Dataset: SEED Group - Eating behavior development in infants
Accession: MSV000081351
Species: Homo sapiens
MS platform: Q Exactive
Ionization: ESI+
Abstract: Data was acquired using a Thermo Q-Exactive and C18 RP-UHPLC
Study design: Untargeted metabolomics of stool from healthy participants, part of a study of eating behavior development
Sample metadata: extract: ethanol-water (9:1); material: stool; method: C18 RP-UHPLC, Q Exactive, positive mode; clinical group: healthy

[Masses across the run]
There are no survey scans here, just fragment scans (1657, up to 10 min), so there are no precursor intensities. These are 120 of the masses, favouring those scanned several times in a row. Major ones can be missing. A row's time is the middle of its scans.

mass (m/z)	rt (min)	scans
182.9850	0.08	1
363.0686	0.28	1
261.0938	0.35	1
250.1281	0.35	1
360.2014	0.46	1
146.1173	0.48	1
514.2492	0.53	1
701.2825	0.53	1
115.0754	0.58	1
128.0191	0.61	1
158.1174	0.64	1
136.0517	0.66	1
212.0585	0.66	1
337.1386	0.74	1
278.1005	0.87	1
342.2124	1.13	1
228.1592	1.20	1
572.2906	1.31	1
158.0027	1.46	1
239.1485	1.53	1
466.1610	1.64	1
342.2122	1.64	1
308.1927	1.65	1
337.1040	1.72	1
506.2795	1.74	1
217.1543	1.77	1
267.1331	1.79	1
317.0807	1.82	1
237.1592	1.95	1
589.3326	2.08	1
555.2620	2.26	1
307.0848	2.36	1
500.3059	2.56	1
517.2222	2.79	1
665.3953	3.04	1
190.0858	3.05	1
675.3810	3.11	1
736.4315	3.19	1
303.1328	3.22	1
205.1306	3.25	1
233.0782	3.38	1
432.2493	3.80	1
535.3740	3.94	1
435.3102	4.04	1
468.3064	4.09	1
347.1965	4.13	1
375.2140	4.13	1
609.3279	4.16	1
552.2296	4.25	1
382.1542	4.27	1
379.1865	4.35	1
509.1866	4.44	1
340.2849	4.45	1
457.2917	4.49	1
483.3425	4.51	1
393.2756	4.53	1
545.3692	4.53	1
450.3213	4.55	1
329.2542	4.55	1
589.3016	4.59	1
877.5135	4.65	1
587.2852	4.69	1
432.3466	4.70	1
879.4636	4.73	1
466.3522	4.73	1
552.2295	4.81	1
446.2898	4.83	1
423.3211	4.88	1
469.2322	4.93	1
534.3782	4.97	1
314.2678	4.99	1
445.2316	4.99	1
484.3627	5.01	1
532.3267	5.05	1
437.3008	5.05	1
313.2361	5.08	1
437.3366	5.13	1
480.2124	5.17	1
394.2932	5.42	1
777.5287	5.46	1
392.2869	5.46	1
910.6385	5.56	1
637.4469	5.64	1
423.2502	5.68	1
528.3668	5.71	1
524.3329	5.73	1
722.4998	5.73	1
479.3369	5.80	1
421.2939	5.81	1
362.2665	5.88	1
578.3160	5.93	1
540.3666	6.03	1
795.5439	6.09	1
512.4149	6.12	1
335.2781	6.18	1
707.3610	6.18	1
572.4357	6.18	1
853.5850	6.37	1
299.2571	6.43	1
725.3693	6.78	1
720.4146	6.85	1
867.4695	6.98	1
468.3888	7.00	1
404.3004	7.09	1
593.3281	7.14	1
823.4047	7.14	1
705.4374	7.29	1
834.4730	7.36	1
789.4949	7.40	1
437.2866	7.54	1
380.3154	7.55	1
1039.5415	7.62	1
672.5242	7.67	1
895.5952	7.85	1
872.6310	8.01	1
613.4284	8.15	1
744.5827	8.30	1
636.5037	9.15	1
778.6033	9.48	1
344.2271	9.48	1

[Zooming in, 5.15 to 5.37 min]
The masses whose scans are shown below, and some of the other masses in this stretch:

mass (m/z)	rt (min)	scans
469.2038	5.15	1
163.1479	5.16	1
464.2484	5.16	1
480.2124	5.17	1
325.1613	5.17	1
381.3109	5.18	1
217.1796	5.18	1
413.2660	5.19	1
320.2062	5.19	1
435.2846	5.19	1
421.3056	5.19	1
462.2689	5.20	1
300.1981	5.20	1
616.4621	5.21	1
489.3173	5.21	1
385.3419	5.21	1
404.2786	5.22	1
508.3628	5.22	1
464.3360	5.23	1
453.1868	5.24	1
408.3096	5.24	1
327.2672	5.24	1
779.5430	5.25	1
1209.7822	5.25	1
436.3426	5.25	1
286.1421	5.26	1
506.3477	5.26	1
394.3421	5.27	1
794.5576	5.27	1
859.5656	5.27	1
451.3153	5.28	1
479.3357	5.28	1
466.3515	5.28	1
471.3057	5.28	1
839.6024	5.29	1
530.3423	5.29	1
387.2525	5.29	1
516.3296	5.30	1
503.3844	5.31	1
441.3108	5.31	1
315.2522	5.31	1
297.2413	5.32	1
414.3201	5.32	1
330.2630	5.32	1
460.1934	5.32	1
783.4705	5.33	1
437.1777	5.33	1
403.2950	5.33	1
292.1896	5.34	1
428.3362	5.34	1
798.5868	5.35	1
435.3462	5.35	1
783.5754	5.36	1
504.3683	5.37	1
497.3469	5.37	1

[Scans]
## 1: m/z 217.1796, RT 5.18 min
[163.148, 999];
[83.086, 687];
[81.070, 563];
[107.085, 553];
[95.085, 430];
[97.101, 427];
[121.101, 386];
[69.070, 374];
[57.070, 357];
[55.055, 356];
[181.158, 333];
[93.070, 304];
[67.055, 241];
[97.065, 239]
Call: Likely formula C12H24O3 ([M+H]+, ion C12H25O3+). (p = 0.97). Class: Fatty Acyls.
Peaks: 181.158 = C12H21O+ loss of 2 H2O | 163.148 = C12H19+ loss of 3 H2O | 107.085 = C8H11+ | 97.101 = C7H13+ loss of C5H12O3 | 97.065 = C6H9O+ | 95.085 = C7H11+ | 93.070 = C7H9+ | 83.086 = C6H11+ loss of C6H14O3 | 81.070 = C6H9+ | 69.070 = C5H9+ loss of C7H16O3 | 67.055 = C5H7+ | 57.070 = C4H9+ loss of C8H16O3 | 55.055 = C4H7+ loss of C8H18O3

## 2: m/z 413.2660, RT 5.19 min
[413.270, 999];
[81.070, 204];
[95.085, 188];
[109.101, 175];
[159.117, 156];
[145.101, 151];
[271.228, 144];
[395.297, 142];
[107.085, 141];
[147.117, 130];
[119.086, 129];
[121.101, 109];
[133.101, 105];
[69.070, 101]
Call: Fragments with one fitting formula: 159.117 C12H15+, 147.117 C11H15+, 145.101 C11H13+, 133.101 C10H13+, 119.086 C9H11+, 109.101 C8H13+, 107.085 C8H11+, 95.085 C7H11+, 81.070 C6H9+, 69.070 C5H9+.

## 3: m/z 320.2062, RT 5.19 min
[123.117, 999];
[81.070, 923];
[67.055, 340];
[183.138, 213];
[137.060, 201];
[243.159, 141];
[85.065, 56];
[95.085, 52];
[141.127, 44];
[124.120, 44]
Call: Likely formula C15H26O6 ([M+NH4]+, ion C15H30NO6+). (p = 0.99).
Ranked candidates for C15H26O6 [M+NH4]+: 2,2-bis(acetyloxymethyl)heptyl acetate, CCCCCC(COC(C)=O)(COC(C)=O)COC(C)=O: 32% | (6,7-diacetyloxy-5-ethylheptyl) acetate, CCC(CCCCOC(C)=O)C(COC(C)=O)OC(C)=O: 4% | CCCCCCC(OC(C)=O)C(COC(C)=O)OC(C)=O (in silico): 4% | not listed: 60%
Peaks: 243.159 = C13H23O4+ loss of C2H7NO2 | 183.138 = C11H19O2+ loss of C4H11NO4 | 141.127 = C9H17O+ loss of C6H13NO5 | 137.060 = C8H9O2+ | 123.117 = C9H15+ loss of C6H15NO6 | 95.085 = C7H11+ | 85.065 = C5H9O+ | 81.070 = C6H9+ | 67.055 = C5H7+

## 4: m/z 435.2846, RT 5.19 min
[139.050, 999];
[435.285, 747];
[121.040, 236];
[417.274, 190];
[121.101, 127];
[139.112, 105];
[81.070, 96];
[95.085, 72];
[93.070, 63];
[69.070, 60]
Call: Likely formula C24H38N2O5 ([M+H]+, ion C24H39N2O5+). (p = 0.88).
Peaks: 435.285 = precursor | 417.274 = C24H37N2O4+ loss of H2O | 139.112 = C9H15O+ | 139.050 = C6H7N2O2+ | 121.040 = C6H5N2O+ | 95.085 = C7H11+ | 93.070 = C7H9+ | 81.070 = C6H9+ | 69.070 = C5H9+

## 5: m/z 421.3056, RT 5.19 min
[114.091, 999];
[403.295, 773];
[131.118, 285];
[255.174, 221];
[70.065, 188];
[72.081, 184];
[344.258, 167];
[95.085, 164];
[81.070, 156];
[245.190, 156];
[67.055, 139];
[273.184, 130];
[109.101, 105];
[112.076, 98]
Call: Best ion formula, uncertain: C24H41N2O4+. (p = 0.59).
Peaks: 403.295 = C24H39N2O3+ loss of H2O | 344.258 = C22H34NO2+ loss of C2H7NO2 | 273.184 = C18H25O2+ loss of C6H16N2O2 | 245.190 = C17H25O+ loss of C7H16N2O3 | 131.118 = C6H15N2O+ | 114.091 = C6H12NO+ | 112.076 = C6H10NO+ | 109.101 = C8H13+ | 95.085 = C7H11+ | 81.070 = C6H9+ | 72.081 = C4H10N+ | 70.065 = C4H8N+ | 67.055 = C5H7+

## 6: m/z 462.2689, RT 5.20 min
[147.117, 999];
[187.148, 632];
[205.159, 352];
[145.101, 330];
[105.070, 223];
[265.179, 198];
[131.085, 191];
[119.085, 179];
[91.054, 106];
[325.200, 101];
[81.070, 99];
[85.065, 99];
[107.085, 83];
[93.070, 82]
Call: Likely formula C22H36O9 ([M+NH4]+, ion C22H40NO9+). (p = 0.99).
Peaks: 325.200 = C18H29O5+ loss of C4H11NO4 | 265.179 = C16H25O3+ loss of C6H15NO6 | 205.159 = C14H21O+ | 187.148 = C14H19+ | 147.117 = C11H15+ | 145.101 = C11H13+ | 131.085 = C10H11+ | 119.085 = C9H11+ | 107.085 = C8H11+ | 105.070 = C8H9+ | 93.070 = C7H9+ | 91.054 = C7H7+ | 85.065 = C5H9O+ | 81.070 = C6H9+

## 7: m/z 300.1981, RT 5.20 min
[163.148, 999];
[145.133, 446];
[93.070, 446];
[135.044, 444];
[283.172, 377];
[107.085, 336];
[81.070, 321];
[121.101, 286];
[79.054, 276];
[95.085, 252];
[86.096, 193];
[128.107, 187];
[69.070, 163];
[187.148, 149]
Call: The ion is C16H30NO2S+. (p = 0.93).
Peaks: 283.172 = C16H27O2S+ loss of NH3 | 187.148 = C14H19+ | 163.148 = C12H19+ loss of C4H11NO2S | 135.044 = C8H7O2+ | 128.107 = C7H14NO+ loss of C9H16OS | 107.085 = C8H11+ loss of C8H19NO2S | 95.085 = C7H11+ | 93.070 = C7H9+ | 86.096 = C5H12N+ | 81.070 = C6H9+ | 79.054 = C6H7+ | 69.070 = C5H9+

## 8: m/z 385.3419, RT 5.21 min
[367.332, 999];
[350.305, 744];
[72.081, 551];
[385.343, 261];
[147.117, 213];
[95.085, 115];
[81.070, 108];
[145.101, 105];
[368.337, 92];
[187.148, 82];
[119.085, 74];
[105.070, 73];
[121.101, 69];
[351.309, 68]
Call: Likely formula C22H44N2O3 ([M+H]+, ion C22H45N2O3+). (p = 0.96).
Peaks: 385.343 = precursor | 367.332 = C22H43N2O2+ loss of H2O | 350.305 = C22H40NO2+ loss of H2O + NH3 | 187.148 = C14H19+ | 147.117 = C11H15+ | 145.101 = C11H13+ | 119.085 = C9H11+ | 105.070 = C8H9+ | 95.085 = C7H11+ | 81.070 = C6H9+ | 72.081 = C4H10N+

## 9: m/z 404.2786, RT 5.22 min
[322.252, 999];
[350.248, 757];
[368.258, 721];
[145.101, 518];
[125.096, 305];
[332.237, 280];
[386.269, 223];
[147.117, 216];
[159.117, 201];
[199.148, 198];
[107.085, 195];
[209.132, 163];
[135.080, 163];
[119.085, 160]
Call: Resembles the [M+H]+ spectrum of 3a-7,12-diketo-cholanic-acid (CC(CCC(=O)O)C1CCC2C3C(=O)CC4CC(O)CCC4(C)C3CC(=O)C12C, m/z 405.2636); the precursor differs by +HN -O. That gives C24H37NO4 ([M+H]+). Likely change: O replaced by NH (such as acid to amide). The formula is firmer than the structure.
Peaks: 386.269 = C24H36NO3+ loss of H2O | 368.258 = C24H34NO2+ loss of 2 H2O | 350.248 = C24H32NO+ loss of 3 H2O | 332.237 = C24H30N+ | 322.252 = C23H32N+ | 209.132 = C16H17+ | 199.148 = C15H19+ | 159.117 = C12H15+ | 147.117 = C11H15+ | 145.101 = C11H13+ | 119.085 = C9H11+ | 107.085 = C8H11+

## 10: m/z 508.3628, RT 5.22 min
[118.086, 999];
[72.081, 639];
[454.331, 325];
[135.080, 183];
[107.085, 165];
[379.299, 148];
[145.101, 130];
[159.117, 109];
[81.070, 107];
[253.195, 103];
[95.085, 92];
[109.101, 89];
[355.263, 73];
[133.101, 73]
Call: Likely formula C29H49NO6 ([M+H]+, ion C29H50NO6+). (p = 0.92). Class: Steroids and steroid derivatives.
Peaks: 454.331 = C29H44NO3+ loss of 3 H2O | 379.299 = C27H39O+ | 253.195 = C19H25+ | 159.117 = C12H15+ | 145.101 = C11H13+ | 135.080 = C9H11O+ | 133.101 = C10H13+ | 118.086 = C5H12NO2+ | 109.101 = C8H13+ | 107.085 = C8H11+ | 95.085 = C7H11+ | 81.070 = C6H9+ | 72.081 = C4H10N+

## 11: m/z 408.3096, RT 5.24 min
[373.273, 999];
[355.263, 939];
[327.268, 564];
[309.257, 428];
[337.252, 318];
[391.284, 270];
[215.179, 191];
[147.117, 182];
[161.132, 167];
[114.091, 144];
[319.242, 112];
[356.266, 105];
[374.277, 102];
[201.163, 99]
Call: The ion is C24H42NO4+. (p = 1.00).
Peaks: 391.284 = C24H39O4+ loss of NH3 | 373.273 = C24H37O3+ loss of H2O + NH3 | 355.263 = C24H35O2+ loss of 2 H2O + NH3 | 337.252 = C24H33O+ | 327.268 = C23H35O+ | 319.242 = C24H31+ | 309.257 = C23H33+ | 215.179 = C16H23+ loss of C8H19NO4 | 201.163 = C15H21+ | 161.132 = C12H17+ | 147.117 = C11H15+

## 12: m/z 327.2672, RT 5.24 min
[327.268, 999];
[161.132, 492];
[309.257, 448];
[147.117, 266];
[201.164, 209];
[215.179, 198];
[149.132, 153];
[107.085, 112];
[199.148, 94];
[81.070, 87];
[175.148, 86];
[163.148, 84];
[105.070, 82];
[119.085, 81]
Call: The ion is C23H35O+. (p = 1.00). Class: Steroids and steroid derivatives.
Peaks: 327.268 = precursor | 309.257 = C23H33+ loss of H2O | 215.179 = C16H23+ loss of C7H12O | 201.164 = C15H21+ loss of C8H14O | 199.148 = C15H19+ loss of C8H16O | 175.148 = C13H19+ loss of C10H16O | 163.148 = C12H19+ loss of C11H16O | 161.132 = C12H17+ loss of C11H18O | 149.132 = C11H17+ loss of C12H18O | 147.117 = C11H15+ loss of C12H20O | 119.085 = C9H11+ | 107.085 = C8H11+ | 105.070 = C8H9+ | 81.070 = C6H9+

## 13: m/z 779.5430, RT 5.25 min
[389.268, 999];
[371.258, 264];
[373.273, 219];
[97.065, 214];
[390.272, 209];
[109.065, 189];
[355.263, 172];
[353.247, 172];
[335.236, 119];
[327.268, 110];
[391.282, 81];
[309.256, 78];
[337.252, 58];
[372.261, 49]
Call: Fragments with one fitting formula: 109.065 C7H9O+, 97.065 C6H9O+.

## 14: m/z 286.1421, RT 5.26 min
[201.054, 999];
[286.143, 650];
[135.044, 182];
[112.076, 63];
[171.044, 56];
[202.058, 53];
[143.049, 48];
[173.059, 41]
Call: C17H19NO3, seen as [M+H]+. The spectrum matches Piperine, O=C(C=CC=Cc1ccc2c(c1)OCO2)N1CCCCC1 (MSI level 2).
Peaks: 286.143 = precursor | 201.054 = C12H9O3+ (*C(=O)C=CC=Cc1ccc2c(c1)OCO2) | 173.059 = C11H9O2+ (*C=CC=Cc1ccc2c(c1)OCO2) | 171.044 = C11H7O2+ loss of C6H13NO | 143.049 = C10H7O+ loss of C7H13NO2 | 135.044 = C8H7O2+ loss of C9H13NO | 112.076 = C6H10NO+ (*C(=O)N1CCCCC1)

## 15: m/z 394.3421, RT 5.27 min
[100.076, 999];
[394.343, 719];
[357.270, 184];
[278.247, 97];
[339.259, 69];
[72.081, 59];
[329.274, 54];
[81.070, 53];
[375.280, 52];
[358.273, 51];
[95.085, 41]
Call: Likely formula C23H43N3O2 ([M+H]+, ion C23H44N3O2+). (p = 0.76).
Ranked candidates for C23H43N3O2 [M+H]+: CCCCCC=CCC=CCCCC(=O)NCCCCNCCCNC(C)=O (in silico): 14% | not listed: 86%
Peaks: 394.343 = precursor | 278.247 = C18H32NO+ loss of C5H12N2O | 100.076 = C5H10NO+ | 95.085 = C7H11+ | 81.070 = C6H9+ | 72.081 = C4H10N+

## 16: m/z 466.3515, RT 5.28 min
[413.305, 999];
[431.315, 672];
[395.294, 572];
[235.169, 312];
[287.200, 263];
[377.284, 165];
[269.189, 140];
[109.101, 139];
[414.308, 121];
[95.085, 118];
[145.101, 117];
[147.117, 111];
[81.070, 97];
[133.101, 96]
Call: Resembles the [M+NH4]+ spectrum of trihydroxycholestanoic acid (CC(CCCC(C)C1CCC2C3C(O)CC4CC(O)CCC4(C)C3CC(O)C12C)C(=O)O, m/z 468.3684); the precursor differs by -H2. Ion C27H48NO5+, neutral C27H44O5. The scaffold is a hypothesis.
Peaks: 431.315 = C27H43O4+ loss of H2O + NH3 | 413.305 = C27H41O3+ loss of 2 H2O + NH3 | 395.294 = C27H39O2+ | 377.284 = C27H37O+ | 235.169 = C15H23O2+ | 147.117 = C11H15+ | 145.101 = C11H13+ | 133.101 = C10H13+ | 109.101 = C8H13+ | 95.085 = C7H11+ | 81.070 = C6H9+

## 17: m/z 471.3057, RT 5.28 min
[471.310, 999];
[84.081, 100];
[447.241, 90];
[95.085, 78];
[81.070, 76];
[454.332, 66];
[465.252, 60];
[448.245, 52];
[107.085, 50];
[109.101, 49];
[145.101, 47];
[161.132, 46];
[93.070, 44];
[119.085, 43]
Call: Elutes with scan 16, and the two masses fit one molecule, C27H44O5, as [M+NH4]+ there and [M+Na]+ here. Going by this scan only: Fragments with one fitting formula: 161.132 C12H17+, 145.101 C11H13+, 119.085 C9H11+, 109.101 C8H13+, 107.085 C8H11+, 95.085 C7H11+, 93.070 C7H9+, 84.081 C5H10N+, 81.070 C6H9+.

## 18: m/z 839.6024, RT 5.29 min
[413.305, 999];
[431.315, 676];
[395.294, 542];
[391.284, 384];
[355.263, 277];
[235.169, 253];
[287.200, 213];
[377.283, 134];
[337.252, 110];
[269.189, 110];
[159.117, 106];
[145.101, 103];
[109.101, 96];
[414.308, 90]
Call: Fragments with one fitting formula: 159.117 C12H15+, 145.101 C11H13+, 109.101 C8H13+.

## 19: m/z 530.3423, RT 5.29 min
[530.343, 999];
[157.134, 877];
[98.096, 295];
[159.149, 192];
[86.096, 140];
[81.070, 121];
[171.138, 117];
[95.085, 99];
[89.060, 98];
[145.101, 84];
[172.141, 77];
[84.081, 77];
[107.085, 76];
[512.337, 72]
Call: Best ion formula, uncertain: C29H49NNaO6+. Another ion of the same compound would help confirm this.

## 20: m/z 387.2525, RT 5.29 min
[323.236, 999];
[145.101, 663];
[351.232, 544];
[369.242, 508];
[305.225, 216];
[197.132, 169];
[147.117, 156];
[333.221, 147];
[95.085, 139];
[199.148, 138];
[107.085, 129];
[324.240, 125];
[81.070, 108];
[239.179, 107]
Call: The ion is C24H35O4+. (p = 1.00).
Peaks: 369.242 = C24H33O3+ loss of H2O | 351.232 = C24H31O2+ loss of 2 H2O | 333.221 = C24H29O+ loss of 3 H2O | 323.236 = C23H31O+ loss of CH2O2 + H2O | 305.225 = C23H29+ | 239.179 = C18H23+ loss of C6H12O4 | 199.148 = C15H19+ loss of C9H16O4 | 197.132 = C15H17+ loss of C9H18O4 | 147.117 = C11H15+ | 145.101 = C11H13+ | 107.085 = C8H11+ | 95.085 = C7H11+ | 81.070 = C6H9+

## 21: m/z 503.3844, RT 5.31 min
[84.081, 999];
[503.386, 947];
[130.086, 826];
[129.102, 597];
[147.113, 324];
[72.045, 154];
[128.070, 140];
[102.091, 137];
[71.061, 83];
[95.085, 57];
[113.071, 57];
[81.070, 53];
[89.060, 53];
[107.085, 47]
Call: The ion is C30H51N2O4+. (p = 0.92).
Peaks: 503.386 = precursor | 147.113 = C6H15N2O2+ | 130.086 = C6H12NO2+ | 129.102 = C6H13N2O+ | 128.070 = C6H10NO2+ | 113.071 = C5H9N2O+ | 107.085 = C8H11+ | 102.091 = C5H12NO+ | 95.085 = C7H11+ | 84.081 = C5H10N+ | 81.070 = C6H9+ | 72.045 = C3H6NO+ | 71.061 = C3H7N2+

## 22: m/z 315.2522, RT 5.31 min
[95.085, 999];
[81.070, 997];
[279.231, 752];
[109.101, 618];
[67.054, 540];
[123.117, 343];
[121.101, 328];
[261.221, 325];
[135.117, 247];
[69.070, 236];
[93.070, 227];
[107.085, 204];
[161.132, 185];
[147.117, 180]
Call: Likely formula C18H34O4 ([M+H]+, ion C18H35O4+). (p = 0.81).
Ranked candidates for C18H34O4 [M+H]+: 18-hydroxy-(9,10)-epoxy-octadecanoate, O=C(O)CCCCCCCC1OC1CCCCCCCCO: 10% | not listed: 90%
Peaks: 279.231 = C18H31O2+ loss of 2 H2O | 261.221 = C18H29O+ loss of 3 H2O | 161.132 = C12H17+ | 147.117 = C11H15+ | 135.117 = C10H15+ | 123.117 = C9H15+ loss of C9H20O4 | 109.101 = C8H13+ | 107.085 = C8H11+ | 95.085 = C7H11+ | 93.070 = C7H9+ | 81.070 = C6H9+ | 69.070 = C5H9+ | 67.054 = C5H7+

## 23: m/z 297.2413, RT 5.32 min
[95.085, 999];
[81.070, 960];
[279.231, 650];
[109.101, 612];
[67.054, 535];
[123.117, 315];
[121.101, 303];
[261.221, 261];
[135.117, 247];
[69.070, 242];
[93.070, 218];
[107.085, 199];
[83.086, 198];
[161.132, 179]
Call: Appears at about the same time as scan 22, and the two masses fit one molecule, C18H34O4, as [M+H]+ there and [M+H-H2O]+ here. The ion is then C18H33O3+.
Peaks: 279.231 = C18H31O2+ loss of H2O | 261.221 = C18H29O+ loss of 2 H2O | 161.132 = C12H17+ | 135.117 = C10H15+ loss of C8H18O3 | 123.117 = C9H15+ loss of C9H18O3 | 109.101 = C8H13+ loss of C10H20O3 | 107.085 = C8H11+ loss of C10H22O3 | 95.085 = C7H11+ | 93.070 = C7H9+ | 83.086 = C6H11+ | 81.070 = C6H9+ | 69.070 = C5H9+ | 67.054 = C5H7+

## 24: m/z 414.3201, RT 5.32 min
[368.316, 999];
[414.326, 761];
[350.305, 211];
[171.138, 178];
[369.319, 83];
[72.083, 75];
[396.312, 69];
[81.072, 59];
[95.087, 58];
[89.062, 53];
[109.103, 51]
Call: Losses from the precursor: CH2O2 to 368.316, CH2O2 + H2O to 350.305. Formula candidates: C23H44NO5+, score 0.95. If right, neutral C23H43NO5, [M+H]+. Assuming C23H44NO5+: assigned product ions: 396.312 C23H42NO4+, 368.316 C22H42NO3+, 350.305 C22H40NO2+, 171.138 C10H19O2+.

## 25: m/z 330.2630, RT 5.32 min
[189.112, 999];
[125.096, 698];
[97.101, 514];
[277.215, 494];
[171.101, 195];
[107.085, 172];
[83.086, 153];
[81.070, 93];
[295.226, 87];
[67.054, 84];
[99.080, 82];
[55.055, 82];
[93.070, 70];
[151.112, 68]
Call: The ion is C18H36NO4+. (p = 1.00). Class: Fatty Acyls.
Peaks: 295.226 = C18H31O3+ loss of H2O + NH3 | 277.215 = C18H29O2+ loss of 2 H2O + NH3 | 189.112 = C9H17O4+ loss of C9H19N | 171.101 = C9H15O3+ loss of C9H21NO | 151.112 = C10H15O+ | 125.096 = C8H13O+ | 107.085 = C8H11+ | 99.080 = C6H11O+ | 97.101 = C7H13+ | 93.070 = C7H9+ | 83.086 = C6H11+ | 81.070 = C6H9+ | 67.054 = C5H7+ | 55.055 = C4H7+

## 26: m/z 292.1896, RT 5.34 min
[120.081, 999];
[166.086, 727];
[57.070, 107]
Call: Level 2: Phe-C8:0 | C17H25NO3 | [M+H]+ | CCCCCCCC(=O)NC(Cc1ccccc1)C(=O)O Isomers are not excluded.
Peaks: 166.086 = C9H12NO2+ (*NC(Cc1ccccc1)C(=O)O) | 120.081 = C8H10N+ phenylalanine immonium | 57.070 = C4H9+ (*CCCC)

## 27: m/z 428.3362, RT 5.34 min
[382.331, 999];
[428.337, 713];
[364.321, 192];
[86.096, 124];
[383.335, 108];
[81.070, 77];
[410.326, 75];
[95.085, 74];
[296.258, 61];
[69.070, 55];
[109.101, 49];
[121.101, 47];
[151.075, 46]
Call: Likely formula C24H45NO5 ([M+H]+, ion C24H46NO5+). (p = 0.86). Class: Carboxylic acids and derivatives.
Ranked candidates for C24H45NO5 [M+H]+: CCC(C)C(NC(=O)CCCCCCCCCCCCCCCCC(=O)O)C(=O)O (in silico): 16% | CC(C)CC(NC(=O)CCCCCCCCCCCCCCCCC(=O)O)C(=O)O (in silico): 4% | not listed: 80%
Peaks: 428.337 = precursor | 410.326 = C24H44NO4+ loss of H2O | 382.331 = C23H44NO3+ loss of CH2O2 | 364.321 = C23H42NO2+ loss of CH2O2 + H2O | 296.258 = C18H34NO2+ loss of C6H12O3 | 151.075 = C9H11O2+ | 109.101 = C8H13+ | 95.085 = C7H11+ | 86.096 = C5H12N+ | 81.070 = C6H9+ | 69.070 = C5H9+

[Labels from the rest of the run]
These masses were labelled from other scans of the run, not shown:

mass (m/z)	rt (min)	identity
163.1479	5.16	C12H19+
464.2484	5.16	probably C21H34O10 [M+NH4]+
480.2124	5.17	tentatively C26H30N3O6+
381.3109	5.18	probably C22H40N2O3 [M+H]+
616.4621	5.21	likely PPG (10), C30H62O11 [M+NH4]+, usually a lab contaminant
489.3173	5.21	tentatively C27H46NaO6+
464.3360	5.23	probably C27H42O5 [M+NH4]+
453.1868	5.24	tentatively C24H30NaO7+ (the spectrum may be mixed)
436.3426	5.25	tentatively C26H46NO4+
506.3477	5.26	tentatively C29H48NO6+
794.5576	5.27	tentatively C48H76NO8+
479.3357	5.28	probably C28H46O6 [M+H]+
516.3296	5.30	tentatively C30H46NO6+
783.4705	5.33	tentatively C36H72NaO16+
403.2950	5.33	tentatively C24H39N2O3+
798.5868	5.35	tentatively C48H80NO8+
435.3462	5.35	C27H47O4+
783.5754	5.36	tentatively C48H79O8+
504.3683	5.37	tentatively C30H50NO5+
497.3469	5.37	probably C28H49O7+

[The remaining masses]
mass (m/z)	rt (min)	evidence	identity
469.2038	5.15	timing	probably [M+Na]+ of the molecule that gives 464.2484 (C21H34O10)
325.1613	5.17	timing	probably [M+Na]+ of the molecule that gives 320.2062 (C15H26O6)
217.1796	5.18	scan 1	probably C12H24O3 [M+H]+
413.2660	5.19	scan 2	not assigned
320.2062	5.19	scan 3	probably C15H26O6 [M+NH4]+
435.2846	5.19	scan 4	probably C24H38N2O5 [M+H]+
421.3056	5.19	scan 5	tentatively C24H41N2O4+
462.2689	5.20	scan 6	probably C22H36O9 [M+NH4]+
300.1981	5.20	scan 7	C16H30NO2S+
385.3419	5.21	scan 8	probably C22H44N2O3 [M+H]+
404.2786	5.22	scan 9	probably C24H37NO4 [M+H]+
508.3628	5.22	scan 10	probably C29H49NO6 [M+H]+
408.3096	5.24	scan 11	C24H42NO4+
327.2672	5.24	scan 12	C23H35O+
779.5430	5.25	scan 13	not assigned
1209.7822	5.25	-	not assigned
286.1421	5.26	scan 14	putatively Piperine, C17H19NO3 [M+H]+
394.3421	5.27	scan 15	probably C23H43N3O2 [M+H]+
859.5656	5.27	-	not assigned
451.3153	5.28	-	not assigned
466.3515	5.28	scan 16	probably C27H44O5 [M+NH4]+
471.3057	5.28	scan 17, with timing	probably [M+Na]+ of the molecule that gives 466.3515 (C27H44O5)
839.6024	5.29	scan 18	not assigned
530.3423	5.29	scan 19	tentatively C29H49NNaO6+
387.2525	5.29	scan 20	C24H35O4+
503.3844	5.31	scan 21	C30H51N2O4+
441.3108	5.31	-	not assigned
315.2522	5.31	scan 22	probably C18H34O4 [M+H]+
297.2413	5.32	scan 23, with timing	probably [M+H-H2O]+ of the molecule that gives 315.2522 (C18H34O4)
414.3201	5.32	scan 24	not assigned
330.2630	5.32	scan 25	C18H36NO4+
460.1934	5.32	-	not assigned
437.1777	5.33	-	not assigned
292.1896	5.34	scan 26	putatively Phe-C8:0, C17H25NO3 [M+H]+
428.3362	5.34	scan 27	probably C24H45NO5 [M+H]+

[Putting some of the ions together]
- At 5.16 min, 2 masses probably come from one molecule, C21H34O10: 464.2484 [M+NH4]+ and 469.2038 [M+Na]+.
- At 5.19 min, 2 masses probably come from one molecule, C15H26O6: 320.2062 [M+NH4]+ and 325.1613 [M+Na]+.
- At 5.28 min, 2 masses probably come from one molecule, C27H44O5: 466.3515 [M+NH4]+ and 471.3057 [M+Na]+.
- At 5.31 min, 2 masses probably come from one molecule, C18H34O4: 315.2522 [M+H]+ and 297.2413 [M+H-H2O]+.